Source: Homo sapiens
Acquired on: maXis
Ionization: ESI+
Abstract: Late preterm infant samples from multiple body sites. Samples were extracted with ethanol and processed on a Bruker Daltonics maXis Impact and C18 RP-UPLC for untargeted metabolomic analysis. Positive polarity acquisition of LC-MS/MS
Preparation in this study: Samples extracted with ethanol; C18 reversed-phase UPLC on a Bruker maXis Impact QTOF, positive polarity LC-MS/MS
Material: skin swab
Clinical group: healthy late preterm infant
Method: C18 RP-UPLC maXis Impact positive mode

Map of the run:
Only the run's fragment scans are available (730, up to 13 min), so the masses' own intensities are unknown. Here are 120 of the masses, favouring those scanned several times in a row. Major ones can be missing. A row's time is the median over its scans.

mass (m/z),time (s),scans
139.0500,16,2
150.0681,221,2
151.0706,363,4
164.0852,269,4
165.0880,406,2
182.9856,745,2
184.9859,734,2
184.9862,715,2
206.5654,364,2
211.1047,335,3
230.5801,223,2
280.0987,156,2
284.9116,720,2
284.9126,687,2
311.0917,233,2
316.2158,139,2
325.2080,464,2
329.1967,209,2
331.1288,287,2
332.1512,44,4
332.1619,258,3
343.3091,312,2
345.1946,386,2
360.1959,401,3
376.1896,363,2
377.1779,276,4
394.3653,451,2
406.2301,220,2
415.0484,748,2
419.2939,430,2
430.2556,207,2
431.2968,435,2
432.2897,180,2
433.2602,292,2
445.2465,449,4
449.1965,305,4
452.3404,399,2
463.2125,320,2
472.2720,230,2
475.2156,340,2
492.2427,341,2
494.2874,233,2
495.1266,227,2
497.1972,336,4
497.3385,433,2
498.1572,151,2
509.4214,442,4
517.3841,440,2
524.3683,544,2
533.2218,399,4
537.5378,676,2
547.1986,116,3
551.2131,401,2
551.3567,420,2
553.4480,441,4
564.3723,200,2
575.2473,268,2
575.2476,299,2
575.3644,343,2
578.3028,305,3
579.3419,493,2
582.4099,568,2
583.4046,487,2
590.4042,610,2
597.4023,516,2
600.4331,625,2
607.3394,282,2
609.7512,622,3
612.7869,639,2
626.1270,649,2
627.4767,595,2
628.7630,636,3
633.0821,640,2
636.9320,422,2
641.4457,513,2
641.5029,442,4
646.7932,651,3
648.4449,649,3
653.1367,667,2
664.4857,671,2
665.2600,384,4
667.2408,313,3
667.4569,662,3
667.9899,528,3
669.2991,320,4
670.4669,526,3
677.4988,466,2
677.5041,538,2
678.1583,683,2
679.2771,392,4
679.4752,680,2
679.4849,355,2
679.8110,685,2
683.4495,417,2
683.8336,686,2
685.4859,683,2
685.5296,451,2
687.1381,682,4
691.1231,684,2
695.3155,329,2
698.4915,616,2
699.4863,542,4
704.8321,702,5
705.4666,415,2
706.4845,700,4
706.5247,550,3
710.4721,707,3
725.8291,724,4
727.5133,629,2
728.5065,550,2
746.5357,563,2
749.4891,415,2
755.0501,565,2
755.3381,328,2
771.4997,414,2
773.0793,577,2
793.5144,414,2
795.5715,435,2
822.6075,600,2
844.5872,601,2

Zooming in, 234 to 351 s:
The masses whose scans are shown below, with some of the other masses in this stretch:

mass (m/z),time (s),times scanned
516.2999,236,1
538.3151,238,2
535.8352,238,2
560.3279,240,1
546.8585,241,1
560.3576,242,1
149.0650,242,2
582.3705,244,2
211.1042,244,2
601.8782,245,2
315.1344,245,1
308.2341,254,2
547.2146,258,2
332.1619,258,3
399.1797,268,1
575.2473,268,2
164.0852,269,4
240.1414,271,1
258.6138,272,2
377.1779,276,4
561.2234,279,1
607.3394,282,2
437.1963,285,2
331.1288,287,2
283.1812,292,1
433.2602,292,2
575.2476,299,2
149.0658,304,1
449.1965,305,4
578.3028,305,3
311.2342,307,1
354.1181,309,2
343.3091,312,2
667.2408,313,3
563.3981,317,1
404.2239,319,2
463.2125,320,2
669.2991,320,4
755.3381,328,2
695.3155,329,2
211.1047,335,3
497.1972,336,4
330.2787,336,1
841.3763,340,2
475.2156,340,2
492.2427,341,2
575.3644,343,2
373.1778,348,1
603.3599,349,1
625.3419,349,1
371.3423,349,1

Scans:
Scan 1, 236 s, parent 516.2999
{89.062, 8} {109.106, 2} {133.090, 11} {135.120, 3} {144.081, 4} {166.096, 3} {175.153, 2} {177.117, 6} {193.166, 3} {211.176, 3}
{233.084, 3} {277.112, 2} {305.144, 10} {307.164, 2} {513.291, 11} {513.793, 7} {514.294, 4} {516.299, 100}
Ion C26H46NO7S+, likely [M+H]+ of C26H45NO7S; structure open. This scan alone may not settle the call. Estimated probability 0.88.
Structure candidates for C26H45NO7S [M+H]+, most likely first: taurohyocholic acid, CC(CCC(=O)NCCS(=O)(=O)O)C1CCC2C3C(O)C(O)C4CC(O)CCC4(C)C3CCC12C: 6%; CC(CCC(=O)NCCS(=O)(=O)O)C1CCC2C3(O)CCC4CC(O)CCC4(C)C3CC(O)C12C: 5%; Taurocholic acid, CC(CCC(=O)NCCS(=O)(=O)O)C1CCC2C3C(O)CC4CC(O)CCC4(C)C3CC(O)C12C: 3%; not listed: 86%

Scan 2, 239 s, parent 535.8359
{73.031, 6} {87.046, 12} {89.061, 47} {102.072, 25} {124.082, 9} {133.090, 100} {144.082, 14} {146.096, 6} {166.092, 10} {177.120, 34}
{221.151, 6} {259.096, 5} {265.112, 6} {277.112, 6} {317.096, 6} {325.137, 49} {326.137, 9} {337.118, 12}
Fragments with one fitting formula: 89.061 C4H9O2+, 87.046 C4H7O2+. Often a marker: 89.061 (polyethylene glycol unit); isomers are possible.

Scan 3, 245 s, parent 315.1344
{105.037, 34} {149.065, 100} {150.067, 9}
Tentative composition C16H24ClO4+. This ion alone may not settle the call. Much of the strong signal is not assigned to this ion.

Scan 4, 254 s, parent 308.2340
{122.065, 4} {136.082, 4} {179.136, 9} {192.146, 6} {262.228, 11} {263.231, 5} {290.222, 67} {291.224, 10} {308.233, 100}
Precursor loses H2O to 290.222, CH2O2 to 262.228. Candidate ion formulas, none certain: C17H30N3O2+, score 0.54. The first would be C17H29N3O2 as [M+H]+.

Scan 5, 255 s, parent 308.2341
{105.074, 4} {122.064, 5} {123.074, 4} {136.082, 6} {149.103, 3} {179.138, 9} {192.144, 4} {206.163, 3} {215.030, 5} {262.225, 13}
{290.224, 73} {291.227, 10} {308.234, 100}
Precursor loses H2O to 290.224. Candidate ion formulas, none certain: C17H30N3O2+, score 0.51. The first would be C17H29N3O2 as [M+H]+.

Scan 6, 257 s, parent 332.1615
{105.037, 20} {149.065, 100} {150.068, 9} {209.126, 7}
Tentative composition C16H27ClNO4+. This scan alone may not settle the call. Much of the strong signal is not assigned to this ion.

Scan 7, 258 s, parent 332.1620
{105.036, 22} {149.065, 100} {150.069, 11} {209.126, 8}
Tentative composition C16H27ClNO4+. This scan alone may not settle the call. Much of the strong signal is not assigned to this ion.

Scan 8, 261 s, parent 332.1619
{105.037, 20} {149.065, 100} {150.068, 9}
Tentative composition C16H27ClNO4+. This scan alone may not settle the call. Much of the strong signal is not assigned to this ion.

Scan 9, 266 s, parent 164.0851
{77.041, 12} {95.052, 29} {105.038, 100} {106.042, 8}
Candidate ion formulas, none certain: C5H14N3OS+, score 0.31.

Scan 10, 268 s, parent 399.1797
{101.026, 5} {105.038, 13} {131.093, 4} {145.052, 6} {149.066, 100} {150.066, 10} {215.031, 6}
Tentative composition C23H27O6+. This scan alone may not settle the call. Much of the strong signal is not assigned to this ion.

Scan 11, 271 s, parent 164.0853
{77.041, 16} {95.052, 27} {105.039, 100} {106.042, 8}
Candidate ion formulas, none certain: C5H14N3OS+, score 0.43.

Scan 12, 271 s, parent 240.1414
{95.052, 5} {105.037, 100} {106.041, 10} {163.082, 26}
Candidate ion formulas, none certain: C13H22NOS+, score 0.30.

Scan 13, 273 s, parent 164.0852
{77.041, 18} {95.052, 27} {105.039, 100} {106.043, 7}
Candidate ion formulas, none certain: C5H14N3OS+, score 0.34.

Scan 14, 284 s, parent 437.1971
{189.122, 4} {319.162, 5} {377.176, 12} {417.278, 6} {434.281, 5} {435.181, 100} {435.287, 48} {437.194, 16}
Precursor loses C2H4O2 to 377.176. Tentative composition C24H30NaO6+.

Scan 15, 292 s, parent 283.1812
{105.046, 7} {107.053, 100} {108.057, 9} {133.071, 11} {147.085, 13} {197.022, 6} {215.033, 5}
Candidate ion formulas, none certain: C10H27N4O3S+, score 0.12.

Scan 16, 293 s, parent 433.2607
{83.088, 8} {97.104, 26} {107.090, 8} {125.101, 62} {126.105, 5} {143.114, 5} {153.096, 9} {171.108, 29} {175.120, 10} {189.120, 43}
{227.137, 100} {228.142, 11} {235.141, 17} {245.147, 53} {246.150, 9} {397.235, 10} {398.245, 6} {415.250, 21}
Precursor loses H2O to 415.250. Fragments with one fitting formula: 83.088 C6H11+.

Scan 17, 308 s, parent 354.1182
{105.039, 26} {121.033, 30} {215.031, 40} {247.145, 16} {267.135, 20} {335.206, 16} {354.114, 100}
Likely metal adduct ion. This scan alone may not settle the call. Estimated probability 0.65.

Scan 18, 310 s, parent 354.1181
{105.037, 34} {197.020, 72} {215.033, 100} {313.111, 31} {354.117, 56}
Likely metal adduct ion. This scan alone may not settle the call. Estimated probability 0.70.

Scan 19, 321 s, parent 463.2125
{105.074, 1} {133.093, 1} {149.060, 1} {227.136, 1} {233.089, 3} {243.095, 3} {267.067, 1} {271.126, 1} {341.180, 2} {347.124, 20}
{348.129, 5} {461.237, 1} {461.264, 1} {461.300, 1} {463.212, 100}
Unknown.

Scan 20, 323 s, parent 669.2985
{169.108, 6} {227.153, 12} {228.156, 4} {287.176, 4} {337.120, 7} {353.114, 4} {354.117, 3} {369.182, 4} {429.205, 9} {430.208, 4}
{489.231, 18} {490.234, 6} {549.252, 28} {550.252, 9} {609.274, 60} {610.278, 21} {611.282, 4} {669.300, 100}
Precursor loses C2H4O2 to 609.274, C6H12O6 to 489.231.

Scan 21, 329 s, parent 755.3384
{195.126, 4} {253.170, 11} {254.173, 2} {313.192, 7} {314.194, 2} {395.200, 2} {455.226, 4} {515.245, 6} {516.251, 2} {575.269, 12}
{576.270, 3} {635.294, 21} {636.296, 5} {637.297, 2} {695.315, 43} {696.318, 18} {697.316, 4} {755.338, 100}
Precursor loses C2H4O2 to 695.315, C6H12O6 to 575.269.

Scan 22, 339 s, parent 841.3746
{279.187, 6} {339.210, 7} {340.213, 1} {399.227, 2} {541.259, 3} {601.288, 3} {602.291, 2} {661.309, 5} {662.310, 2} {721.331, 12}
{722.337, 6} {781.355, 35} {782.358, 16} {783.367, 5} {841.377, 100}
Precursor loses C2H4O2 to 781.355, C6H12O6 to 661.309.

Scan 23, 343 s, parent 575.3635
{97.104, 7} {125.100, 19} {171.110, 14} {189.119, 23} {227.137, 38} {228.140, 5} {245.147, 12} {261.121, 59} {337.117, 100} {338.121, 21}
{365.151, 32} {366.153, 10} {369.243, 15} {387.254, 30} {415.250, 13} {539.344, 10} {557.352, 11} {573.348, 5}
Precursor loses H2O to 557.352, 2 H2O to 539.344.

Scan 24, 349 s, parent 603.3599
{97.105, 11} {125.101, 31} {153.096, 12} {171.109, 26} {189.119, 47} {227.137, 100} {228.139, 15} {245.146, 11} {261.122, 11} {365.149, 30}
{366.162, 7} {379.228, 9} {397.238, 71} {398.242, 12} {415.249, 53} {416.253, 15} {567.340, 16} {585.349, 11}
Precursor loses H2O to 585.349, 2 H2O to 567.340.

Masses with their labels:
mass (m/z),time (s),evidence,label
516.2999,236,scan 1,"probably C26H45NO7S [M+H]+, in a PEG-type series, so probably a contaminant"
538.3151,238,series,"likely an ethoxylated polymer, in a series with steps of C2H4O"
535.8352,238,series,"likely an ethoxylated polymer, in a series with steps of C2H4O"
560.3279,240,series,"likely an ethoxylated polymer, in a series with steps of C2H4O"
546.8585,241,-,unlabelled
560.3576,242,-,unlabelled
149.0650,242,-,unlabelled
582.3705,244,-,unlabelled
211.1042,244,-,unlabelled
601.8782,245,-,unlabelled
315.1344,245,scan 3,tentatively C16H24ClO4+ (the spectrum may be mixed)
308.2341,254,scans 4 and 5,unlabelled
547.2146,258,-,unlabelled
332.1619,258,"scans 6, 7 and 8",tentatively C16H27ClNO4+ (the spectrum may be mixed)
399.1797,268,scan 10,tentatively C23H27O6+ (the spectrum may be mixed)
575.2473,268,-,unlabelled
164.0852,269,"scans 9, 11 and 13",unlabelled
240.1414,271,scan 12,unlabelled
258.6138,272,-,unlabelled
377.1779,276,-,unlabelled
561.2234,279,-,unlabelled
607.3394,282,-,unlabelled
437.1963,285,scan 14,tentatively C24H30NaO6+
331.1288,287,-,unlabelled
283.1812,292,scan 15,unlabelled
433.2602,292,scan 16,unlabelled
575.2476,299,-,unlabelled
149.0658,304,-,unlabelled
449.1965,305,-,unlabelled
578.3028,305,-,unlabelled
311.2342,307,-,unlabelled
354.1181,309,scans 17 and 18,probably a metal adduct ion
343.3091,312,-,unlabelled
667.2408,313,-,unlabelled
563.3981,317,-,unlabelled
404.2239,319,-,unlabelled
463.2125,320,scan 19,unlabelled
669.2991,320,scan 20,unlabelled
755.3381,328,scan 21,unlabelled
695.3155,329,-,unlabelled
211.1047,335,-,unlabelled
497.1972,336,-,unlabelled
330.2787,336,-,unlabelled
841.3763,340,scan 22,unlabelled
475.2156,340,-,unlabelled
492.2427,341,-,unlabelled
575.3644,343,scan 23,unlabelled
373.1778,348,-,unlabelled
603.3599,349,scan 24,unlabelled
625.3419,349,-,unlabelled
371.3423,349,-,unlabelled